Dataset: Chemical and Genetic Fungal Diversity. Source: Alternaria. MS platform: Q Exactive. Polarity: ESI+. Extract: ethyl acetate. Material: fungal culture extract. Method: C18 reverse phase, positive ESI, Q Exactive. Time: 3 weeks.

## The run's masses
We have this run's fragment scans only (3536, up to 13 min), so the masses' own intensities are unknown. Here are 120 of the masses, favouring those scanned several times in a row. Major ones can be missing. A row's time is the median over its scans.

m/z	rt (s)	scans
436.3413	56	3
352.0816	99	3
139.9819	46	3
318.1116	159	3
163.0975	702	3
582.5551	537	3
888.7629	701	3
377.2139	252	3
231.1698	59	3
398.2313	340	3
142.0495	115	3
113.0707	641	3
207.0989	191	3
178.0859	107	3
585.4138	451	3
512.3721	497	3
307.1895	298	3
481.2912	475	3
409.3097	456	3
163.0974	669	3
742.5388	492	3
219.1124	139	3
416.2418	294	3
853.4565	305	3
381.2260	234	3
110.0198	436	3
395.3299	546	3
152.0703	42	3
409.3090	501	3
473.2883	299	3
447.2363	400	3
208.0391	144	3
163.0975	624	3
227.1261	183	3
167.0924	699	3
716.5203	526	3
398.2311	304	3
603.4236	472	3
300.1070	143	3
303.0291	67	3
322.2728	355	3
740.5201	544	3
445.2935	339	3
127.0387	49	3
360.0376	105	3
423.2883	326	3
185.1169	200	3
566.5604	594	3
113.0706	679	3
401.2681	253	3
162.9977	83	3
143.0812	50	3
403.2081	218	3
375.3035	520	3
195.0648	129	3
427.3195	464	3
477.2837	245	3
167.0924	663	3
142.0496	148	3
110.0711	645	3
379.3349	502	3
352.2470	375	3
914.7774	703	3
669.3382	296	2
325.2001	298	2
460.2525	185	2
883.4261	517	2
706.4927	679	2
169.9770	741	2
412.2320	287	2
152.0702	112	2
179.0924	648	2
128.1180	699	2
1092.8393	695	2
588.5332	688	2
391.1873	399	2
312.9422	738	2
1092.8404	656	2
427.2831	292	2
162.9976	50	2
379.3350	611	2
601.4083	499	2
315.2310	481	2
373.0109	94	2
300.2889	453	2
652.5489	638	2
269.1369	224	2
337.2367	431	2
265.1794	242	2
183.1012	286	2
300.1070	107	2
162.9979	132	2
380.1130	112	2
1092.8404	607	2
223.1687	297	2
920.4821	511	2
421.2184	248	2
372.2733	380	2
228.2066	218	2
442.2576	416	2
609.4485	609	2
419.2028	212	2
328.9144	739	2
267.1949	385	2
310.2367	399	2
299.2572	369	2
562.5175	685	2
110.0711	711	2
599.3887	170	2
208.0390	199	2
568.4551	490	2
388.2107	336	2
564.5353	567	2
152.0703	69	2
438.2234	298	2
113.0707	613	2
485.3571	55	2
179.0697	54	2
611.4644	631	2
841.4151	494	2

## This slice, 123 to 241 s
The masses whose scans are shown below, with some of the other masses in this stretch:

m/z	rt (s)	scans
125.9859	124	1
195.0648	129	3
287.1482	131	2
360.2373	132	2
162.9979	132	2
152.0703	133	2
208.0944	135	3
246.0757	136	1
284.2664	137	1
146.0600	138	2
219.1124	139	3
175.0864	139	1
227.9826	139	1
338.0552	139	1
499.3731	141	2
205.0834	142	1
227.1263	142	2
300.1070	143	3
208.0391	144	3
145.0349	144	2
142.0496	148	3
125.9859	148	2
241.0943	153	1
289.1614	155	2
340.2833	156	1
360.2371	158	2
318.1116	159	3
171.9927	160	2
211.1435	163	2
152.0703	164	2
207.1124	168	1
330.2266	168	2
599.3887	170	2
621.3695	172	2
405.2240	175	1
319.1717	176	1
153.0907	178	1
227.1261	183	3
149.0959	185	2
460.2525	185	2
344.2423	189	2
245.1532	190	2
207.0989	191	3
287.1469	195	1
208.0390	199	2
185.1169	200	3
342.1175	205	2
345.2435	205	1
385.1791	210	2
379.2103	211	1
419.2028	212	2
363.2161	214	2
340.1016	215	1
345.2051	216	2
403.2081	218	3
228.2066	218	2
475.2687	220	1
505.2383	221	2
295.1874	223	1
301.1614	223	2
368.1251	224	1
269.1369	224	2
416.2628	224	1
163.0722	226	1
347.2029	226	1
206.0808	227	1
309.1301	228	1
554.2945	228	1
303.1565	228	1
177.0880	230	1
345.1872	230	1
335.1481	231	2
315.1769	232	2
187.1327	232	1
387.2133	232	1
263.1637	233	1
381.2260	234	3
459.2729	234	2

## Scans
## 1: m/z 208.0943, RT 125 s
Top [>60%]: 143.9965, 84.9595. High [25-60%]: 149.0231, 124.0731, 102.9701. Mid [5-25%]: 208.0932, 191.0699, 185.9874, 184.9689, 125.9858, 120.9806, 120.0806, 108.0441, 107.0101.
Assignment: Ion formula probably C9H15NNaO3+. Another ion of the same compound would help confirm this. Some main peaks are unassigned, so the spectrum may be mixed.

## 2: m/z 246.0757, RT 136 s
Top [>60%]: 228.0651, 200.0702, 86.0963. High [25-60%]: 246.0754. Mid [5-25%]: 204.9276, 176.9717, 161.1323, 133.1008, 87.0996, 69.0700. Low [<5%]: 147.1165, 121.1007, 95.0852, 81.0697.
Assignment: Ion C13H12NO4+, likely [M+H]+ of C13H11NO4; structure open.
Annotated peaks: m/z 246.0754 C13H12NO4+ (precursor) | m/z 228.0651 C13H10NO3+ loss of H2O | m/z 200.0702 C12H10NO2+ loss of CH2O2

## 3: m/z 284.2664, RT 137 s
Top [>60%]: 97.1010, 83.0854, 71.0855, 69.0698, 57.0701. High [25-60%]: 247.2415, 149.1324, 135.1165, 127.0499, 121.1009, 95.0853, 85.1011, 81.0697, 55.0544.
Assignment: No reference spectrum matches. No confident formula. By mass alone: 83.0854 C6H11+, 81.0697 C6H9+, 71.0855 C5H11+, 69.0698 C5H9+, 57.0701 C4H9+, 55.0544 C4H7+.

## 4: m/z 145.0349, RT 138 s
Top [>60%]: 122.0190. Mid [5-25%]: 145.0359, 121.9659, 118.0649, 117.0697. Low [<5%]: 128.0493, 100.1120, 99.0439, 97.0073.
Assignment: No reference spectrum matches. No confident formula.

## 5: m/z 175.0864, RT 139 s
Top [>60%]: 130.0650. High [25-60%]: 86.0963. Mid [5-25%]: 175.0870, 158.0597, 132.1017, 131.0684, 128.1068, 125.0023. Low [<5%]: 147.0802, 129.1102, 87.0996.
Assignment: Tentatively indole-3-acetamide, NC(=O)Cc1c[nH]c2ccccc12 (C10H10N2O, [M+H]+).
Annotated peaks: m/z 175.0870 C10H11N2O+ (precursor) | m/z 158.0597 C10H8NO+ loss of NH3 | m/z 130.0650 C9H8N+ loss of CH3NO
Candidates for C10H10N2O [M+H]+, with the chance of each: 63% indole-3-acetamide, NC(=O)Cc1c[nH]c2ccccc12 | 6% N-(1H-indol-3-ylmethyl)formamide, O=CNCc1c[nH]c2ccccc12 | 31% none of these

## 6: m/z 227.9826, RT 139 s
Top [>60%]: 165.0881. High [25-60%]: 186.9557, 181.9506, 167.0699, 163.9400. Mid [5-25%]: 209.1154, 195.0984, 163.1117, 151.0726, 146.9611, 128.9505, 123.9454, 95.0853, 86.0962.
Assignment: Reads as iron adduct ion (FeC6H8N2O4+).

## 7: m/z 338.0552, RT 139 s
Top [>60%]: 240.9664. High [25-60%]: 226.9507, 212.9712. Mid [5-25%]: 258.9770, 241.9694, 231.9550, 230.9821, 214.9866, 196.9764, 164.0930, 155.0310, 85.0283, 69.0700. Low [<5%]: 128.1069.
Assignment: Reads as inorganic or metal-containing ion.

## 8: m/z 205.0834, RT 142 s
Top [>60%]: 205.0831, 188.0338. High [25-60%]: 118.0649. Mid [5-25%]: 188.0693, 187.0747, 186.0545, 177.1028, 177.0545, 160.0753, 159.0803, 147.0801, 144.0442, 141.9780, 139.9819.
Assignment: Ion formula probably C10H14NaO3+. A better scan would help confirm this.

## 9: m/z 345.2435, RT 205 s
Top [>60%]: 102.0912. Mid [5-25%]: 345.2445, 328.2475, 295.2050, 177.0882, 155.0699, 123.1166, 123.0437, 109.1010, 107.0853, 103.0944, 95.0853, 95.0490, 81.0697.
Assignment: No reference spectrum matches. No confident formula. By mass alone: 155.0699 C8H11O3+, 123.1166 C9H15+, 123.0437 C7H7O2+, 109.1010 C8H13+, 107.0853 C8H11+, 102.0912 C5H12NO+, 95.0853 C7H11+, 95.0490 C6H7O+, 81.0697 C6H9+.

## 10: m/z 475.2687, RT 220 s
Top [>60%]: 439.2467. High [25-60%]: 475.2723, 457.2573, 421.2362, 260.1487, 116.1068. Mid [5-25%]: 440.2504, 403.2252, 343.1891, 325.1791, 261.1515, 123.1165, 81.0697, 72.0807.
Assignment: Ion formula probably C27H39O7+.
Annotated peaks: m/z 475.2723 C27H39O7+ (precursor) | m/z 457.2573 C27H37O6+ loss of H2O | m/z 439.2467 C27H35O5+ loss of 2 H2O | m/z 421.2362 C27H33O4+ loss of 3 H2O | m/z 403.2252 C27H31O3+ | m/z 343.1891 C21H27O4+ | m/z 325.1791 C21H25O3+ | m/z 123.1165 C9H15+ | m/z 81.0697 C6H9+

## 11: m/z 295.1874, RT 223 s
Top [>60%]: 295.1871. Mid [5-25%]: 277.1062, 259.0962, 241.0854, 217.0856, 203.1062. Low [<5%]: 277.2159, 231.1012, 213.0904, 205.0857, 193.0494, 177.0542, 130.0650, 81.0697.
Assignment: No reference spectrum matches. No confident formula. By mass alone: 130.0650 C9H8N+, 81.0697 C6H9+.

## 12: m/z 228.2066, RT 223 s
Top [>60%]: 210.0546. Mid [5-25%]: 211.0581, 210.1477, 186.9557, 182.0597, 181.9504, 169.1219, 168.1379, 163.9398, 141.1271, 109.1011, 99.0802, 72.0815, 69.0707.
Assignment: Ion formula C12H26N3O+; adduct and structure open. A better scan would help confirm this.

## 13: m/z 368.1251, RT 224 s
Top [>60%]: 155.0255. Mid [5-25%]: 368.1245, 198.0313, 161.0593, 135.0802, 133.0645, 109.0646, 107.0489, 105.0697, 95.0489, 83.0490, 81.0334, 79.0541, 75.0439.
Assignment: Ion formula probably C18H23ClNO5+.
Annotated peaks: m/z 368.1245 C18H23ClNO5+ (precursor) | m/z 198.0313 C9H9ClNO2+ | m/z 161.0593 C10H9O2+ | m/z 155.0255 C8H8ClO+ | m/z 135.0802 C9H11O+ | m/z 133.0645 C9H9O+ | m/z 109.0646 C7H9O+ | m/z 107.0489 C7H7O+ | m/z 105.0697 C8H9+ | m/z 95.0489 C6H7O+ | m/z 83.0490 C5H7O+ | m/z 81.0334 C5H5O+ | m/z 79.0541 C6H7+ | m/z 75.0439 C3H7O2+

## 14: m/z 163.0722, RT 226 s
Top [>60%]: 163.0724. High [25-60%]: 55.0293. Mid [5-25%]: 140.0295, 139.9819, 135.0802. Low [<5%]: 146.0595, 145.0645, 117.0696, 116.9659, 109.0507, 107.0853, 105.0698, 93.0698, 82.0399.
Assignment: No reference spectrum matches. Formula candidates: C6H7N6+, score 0.62. The first would be C6H6N6 as [M+H]+. If C6H7N6+: assigned ions: 109.0507 C4H5N4+, 82.0399 C3H4N3+, 55.0293 C2H3N2+.

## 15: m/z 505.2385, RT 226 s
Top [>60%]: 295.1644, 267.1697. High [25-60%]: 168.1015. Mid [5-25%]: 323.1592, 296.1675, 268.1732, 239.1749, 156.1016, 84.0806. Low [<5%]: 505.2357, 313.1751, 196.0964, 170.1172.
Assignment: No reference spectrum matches. Formula candidates: C23H41N2O6S2+, score 0.16. By mass alone: 156.1016 C8H14NO2+, 84.0806 C5H10N+.

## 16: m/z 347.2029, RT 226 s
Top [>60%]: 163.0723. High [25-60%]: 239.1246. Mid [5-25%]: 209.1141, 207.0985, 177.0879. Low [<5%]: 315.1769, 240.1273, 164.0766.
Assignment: Tentatively COCNc1nc(N(COC)COC)nc(N(COC)COC)n1 (C13H26N6O5, [M+H]+).
Annotated peaks: m/z 177.0879 C7H9N6+ | m/z 163.0723 C6H7N6+
Candidates for C13H26N6O5 [M+H]+, with the chance of each: 69% COCNc1nc(N(COC)COC)nc(N(COC)COC)n1 | 31% none of these

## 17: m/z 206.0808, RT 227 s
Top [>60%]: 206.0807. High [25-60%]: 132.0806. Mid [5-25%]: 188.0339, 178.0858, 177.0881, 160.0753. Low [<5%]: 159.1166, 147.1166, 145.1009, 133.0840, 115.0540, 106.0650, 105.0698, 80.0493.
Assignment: Ion formula probably C11H12NO3+.
Annotated peaks: m/z 206.0807 C11H12NO3+ (precursor) | m/z 178.0858 C10H12NO2+ loss of CO | m/z 160.0753 C10H10NO+ loss of CH2O2 | m/z 132.0806 C9H10N+ loss of C2H2O3 | m/z 115.0540 C9H7+ loss of C2H5NO3 | m/z 106.0650 C7H8N+ | m/z 105.0698 C8H9+ | m/z 80.0493 C5H6N+

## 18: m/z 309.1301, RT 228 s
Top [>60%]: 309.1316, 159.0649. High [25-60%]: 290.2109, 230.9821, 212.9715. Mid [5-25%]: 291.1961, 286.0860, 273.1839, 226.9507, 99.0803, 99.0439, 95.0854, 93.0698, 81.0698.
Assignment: Ion formula probably C14H22NaO6+. Another ion of the same compound would help confirm this.

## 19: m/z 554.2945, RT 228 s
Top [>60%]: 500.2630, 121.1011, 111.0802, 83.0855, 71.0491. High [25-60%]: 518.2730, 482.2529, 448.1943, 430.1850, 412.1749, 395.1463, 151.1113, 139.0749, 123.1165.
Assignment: Ion formula probably C28H44NO10+.
Annotated peaks: m/z 518.2730 C28H40NO8+ loss of 2 H2O | m/z 500.2630 C28H38NO7+ loss of 3 H2O | m/z 482.2529 C28H36NO6+ | m/z 151.1113 C10H15O+ | m/z 139.0749 C8H11O2+ | m/z 123.1165 C9H15+ | m/z 111.0802 C7H11O+ | m/z 83.0855 C6H11+ | m/z 71.0491 C4H7O+

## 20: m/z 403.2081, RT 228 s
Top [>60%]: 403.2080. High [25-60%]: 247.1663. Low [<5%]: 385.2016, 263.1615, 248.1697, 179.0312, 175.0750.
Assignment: Ion C21H32NaO6+, likely [M+Na]+ of C21H32O6; structure open.
Annotated peaks: m/z 403.2080 C21H32NaO6+ (precursor) | m/z 247.1663 C14H24NaO2+ | m/z 179.0312 C7H8NaO4+

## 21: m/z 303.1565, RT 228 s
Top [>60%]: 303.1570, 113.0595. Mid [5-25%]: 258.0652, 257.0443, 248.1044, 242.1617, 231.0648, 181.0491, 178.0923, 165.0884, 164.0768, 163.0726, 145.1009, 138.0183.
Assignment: Tentatively CC1CCCC=CC2CC(O)CC2C(O)C=CC(=O)O1 (C16H24O4, [M+Na]+).
Annotated peaks: m/z 303.1570 C16H24NaO4+ (precursor) | m/z 181.0491 C9H9O4+ | m/z 165.0884 C8H14NaO2+ | m/z 163.0726 C8H12NaO2+ | m/z 145.1009 C11H13+ | m/z 113.0595 C6H9O2+
Candidates for C16H24O4 [M+Na]+, with the chance of each: 66% CC1CCCC=CC2CC(O)CC2C(O)C=CC(=O)O1 | 7% CC1CCC2C(C)C(=O)OC34CC23C1CCC(C)(O)O4 | 27% none of these

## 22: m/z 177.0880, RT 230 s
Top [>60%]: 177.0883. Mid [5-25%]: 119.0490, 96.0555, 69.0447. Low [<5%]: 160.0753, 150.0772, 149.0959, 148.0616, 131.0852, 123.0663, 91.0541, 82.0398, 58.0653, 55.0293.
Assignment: Ion formula probably C7H9N6+.
Annotated peaks: m/z 177.0883 C7H9N6+ (precursor) | m/z 150.0772 C6H8N5+ loss of HCN | m/z 148.0616 C6H6N5+ loss of CH3N | m/z 123.0663 C5H7N4+ loss of C2H2N2 | m/z 96.0555 C4H6N3+ loss of C3H3N3 | m/z 82.0398 C3H4N3+ loss of C4H5N3 | m/z 69.0447 C3H5N2+ | m/z 55.0293 C2H3N2+

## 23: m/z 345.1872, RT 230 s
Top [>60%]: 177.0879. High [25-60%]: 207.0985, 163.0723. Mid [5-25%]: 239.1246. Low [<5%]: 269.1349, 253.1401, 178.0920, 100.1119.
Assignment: Ion formula probably C15H30NaO7+. Another ion of the same compound would help confirm this.
Annotated peaks: m/z 269.1349 C12H22NaO5+ loss of C3H8O2 | m/z 239.1246 C11H20NaO4+

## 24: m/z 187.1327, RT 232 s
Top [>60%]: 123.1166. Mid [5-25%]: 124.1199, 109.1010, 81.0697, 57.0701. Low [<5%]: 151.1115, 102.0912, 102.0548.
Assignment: Ion C10H19O3+, likely [M+H]+ of C10H18O3; structure open.
Annotated peaks: m/z 123.1166 C9H15+ loss of CH2O2 + H2O | m/z 109.1010 C8H13+ loss of C2H6O3 | m/z 81.0697 C6H9+ | m/z 57.0701 C4H9+

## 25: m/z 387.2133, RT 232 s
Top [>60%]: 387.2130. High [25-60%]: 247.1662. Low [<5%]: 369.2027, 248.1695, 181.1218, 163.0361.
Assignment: Ion C21H32NaO5+, likely [M+Na]+ of C21H32O5; structure open.
Annotated peaks: m/z 387.2130 C21H32NaO5+ (precursor) | m/z 369.2027 C21H30NaO4+ loss of H2O | m/z 247.1662 C14H24NaO2+ | m/z 181.1218 C11H17O2+ | m/z 163.0361 C7H8NaO3+
Candidates for C21H32O5 [M+Na]+, with the chance of each: 22% Talarolutin B, CC1CC(=O)C2=C(O1)OC1(C)CCC3C(C)(C)C(O)CC(O)C3(C)C1C2 | 11% Tricycloalternarene 6a, CC(CCC(O)C(C)(C)O)C1=CCC2(C)OC3=C(CC12)C(=O)CCC3O | 11% Tricycloalternarene E, CC(CO)CCCC(C)C1=CCC2(C)OC3=C(CC12O)C(=O)C(O)CC3 | 8% Tricycloalternarene 6b, CC(CCC(O)C(C)(C)O)C1=CCC2(C)OC3=C(CC12)C(=O)C(O)CC3 | 48% none of these

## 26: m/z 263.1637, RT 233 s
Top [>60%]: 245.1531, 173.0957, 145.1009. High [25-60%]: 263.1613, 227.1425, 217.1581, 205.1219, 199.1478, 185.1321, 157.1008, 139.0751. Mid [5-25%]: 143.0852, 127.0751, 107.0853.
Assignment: Ion formula C16H23O3+; adduct and structure open.
Annotated peaks: m/z 263.1613 C16H23O3+ (precursor) | m/z 245.1531 C16H21O2+ loss of H2O | m/z 227.1425 C16H19O+ loss of 2 H2O | m/z 217.1581 C15H21O+ loss of CH2O2 | m/z 205.1219 C13H17O2+ loss of C3H6O | m/z 199.1478 C15H19+ loss of CH2O2 + H2O | m/z 185.1321 C14H17+ loss of C2H6O3 | m/z 173.0957 C12H13O+ loss of C4H10O2 | m/z 157.1008 C12H13+ | m/z 145.1009 C11H13+ | m/z 143.0852 C11H11+ | m/z 139.0751 C8H11O2+ | m/z 127.0751 C7H11O2+ | m/z 107.0853 C8H11+

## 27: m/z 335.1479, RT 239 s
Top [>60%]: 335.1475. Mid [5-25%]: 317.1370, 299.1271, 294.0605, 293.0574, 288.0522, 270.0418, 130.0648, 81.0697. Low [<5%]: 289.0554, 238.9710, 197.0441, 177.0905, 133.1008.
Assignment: Ion C18H23O6+, likely [M+H]+ of C18H22O6; structure open. A better scan would help confirm this.
Annotated peaks: m/z 335.1475 C18H23O6+ (precursor) | m/z 317.1370 C18H21O5+ loss of H2O | m/z 299.1271 C18H19O4+ loss of 2 H2O | m/z 197.0441 C9H9O5+ | m/z 177.0905 C11H13O2+ | m/z 81.0697 C6H9+

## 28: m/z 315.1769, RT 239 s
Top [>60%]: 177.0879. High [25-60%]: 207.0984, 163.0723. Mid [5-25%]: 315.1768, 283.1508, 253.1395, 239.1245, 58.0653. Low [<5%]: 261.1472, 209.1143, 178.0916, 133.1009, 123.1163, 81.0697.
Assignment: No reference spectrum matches. No confident formula. By mass alone: 58.0653 C3H8N+.

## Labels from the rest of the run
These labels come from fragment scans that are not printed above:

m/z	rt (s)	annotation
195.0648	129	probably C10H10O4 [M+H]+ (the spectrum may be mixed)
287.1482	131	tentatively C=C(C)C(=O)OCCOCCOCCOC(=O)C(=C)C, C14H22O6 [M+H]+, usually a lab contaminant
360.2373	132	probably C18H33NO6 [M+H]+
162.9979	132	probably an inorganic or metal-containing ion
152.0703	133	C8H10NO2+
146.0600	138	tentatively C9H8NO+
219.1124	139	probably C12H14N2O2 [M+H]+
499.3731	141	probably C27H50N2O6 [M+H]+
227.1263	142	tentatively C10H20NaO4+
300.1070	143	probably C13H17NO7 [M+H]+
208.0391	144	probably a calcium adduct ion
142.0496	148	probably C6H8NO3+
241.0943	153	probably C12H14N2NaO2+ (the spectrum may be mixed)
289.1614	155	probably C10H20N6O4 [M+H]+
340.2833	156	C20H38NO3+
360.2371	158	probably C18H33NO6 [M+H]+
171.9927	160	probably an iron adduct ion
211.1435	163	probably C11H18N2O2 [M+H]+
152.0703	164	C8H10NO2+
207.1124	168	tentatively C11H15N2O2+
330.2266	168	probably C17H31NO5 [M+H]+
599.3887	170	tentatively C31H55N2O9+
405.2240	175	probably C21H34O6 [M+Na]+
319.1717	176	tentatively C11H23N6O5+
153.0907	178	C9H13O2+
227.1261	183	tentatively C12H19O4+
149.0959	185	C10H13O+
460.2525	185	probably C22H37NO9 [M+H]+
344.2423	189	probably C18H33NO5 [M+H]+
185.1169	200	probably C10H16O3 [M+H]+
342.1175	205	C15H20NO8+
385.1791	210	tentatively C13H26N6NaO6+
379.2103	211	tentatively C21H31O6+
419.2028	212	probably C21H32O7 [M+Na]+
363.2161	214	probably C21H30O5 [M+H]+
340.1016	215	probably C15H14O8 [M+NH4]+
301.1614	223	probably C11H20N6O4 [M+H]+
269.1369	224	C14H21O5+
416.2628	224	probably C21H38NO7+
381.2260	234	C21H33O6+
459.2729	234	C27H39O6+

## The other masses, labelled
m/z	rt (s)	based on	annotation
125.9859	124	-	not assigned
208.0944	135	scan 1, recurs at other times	tentatively C9H15NNaO3+ (the spectrum may be mixed) (perhaps background, or a peak's tail)
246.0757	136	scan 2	probably C13H11NO4 [M+H]+
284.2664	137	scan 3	not assigned
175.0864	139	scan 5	tentatively indole-3-acetamide, C10H10N2O [M+H]+
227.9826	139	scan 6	probably an iron adduct ion
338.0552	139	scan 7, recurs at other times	probably an inorganic or metal-containing ion (perhaps background, or a peak's tail)
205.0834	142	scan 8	tentatively C10H14NaO3+
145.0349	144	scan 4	not assigned
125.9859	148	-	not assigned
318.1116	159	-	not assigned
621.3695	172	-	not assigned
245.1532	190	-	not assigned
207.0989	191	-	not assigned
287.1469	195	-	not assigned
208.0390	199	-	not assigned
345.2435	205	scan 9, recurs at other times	not assigned (perhaps background, or a peak's tail)
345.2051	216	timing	probably [M+H-H2O]+ of the molecule that gives 363.2161 (C21H30O5)
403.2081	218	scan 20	probably C21H32O6 [M+Na]+
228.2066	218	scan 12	probably C12H26N3O+
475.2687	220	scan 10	tentatively C27H39O7+
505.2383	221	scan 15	not assigned
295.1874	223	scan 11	not assigned
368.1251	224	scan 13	tentatively C18H23ClNO5+
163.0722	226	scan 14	not assigned
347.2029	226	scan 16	tentatively COCNc1nc(N(COC)COC)nc(N(COC)COC)n1, C13H26N6O5 [M+H]+, usually a lab contaminant
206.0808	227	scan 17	tentatively C11H12NO3+
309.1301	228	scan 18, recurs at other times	tentatively C14H22NaO6+ (perhaps background, or a peak's tail)
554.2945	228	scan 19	tentatively C28H44NO10+
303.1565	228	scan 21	tentatively CC1CCCC=CC2CC(O)CC2C(O)C=CC(=O)O1, C16H24O4 [M+Na]+
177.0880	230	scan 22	tentatively C7H9N6+
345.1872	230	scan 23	tentatively C15H30NaO7+
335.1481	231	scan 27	probably C18H22O6 [M+H]+
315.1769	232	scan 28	not assigned
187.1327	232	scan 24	probably C10H18O3 [M+H]+
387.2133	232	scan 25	probably C21H32O5 [M+Na]+
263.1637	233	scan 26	C16H23O3+

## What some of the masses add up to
- At 214 s, 2 masses probably come from one molecule, C21H30O5: 363.2161 [M+H]+ and 345.2051 [M+H-H2O]+.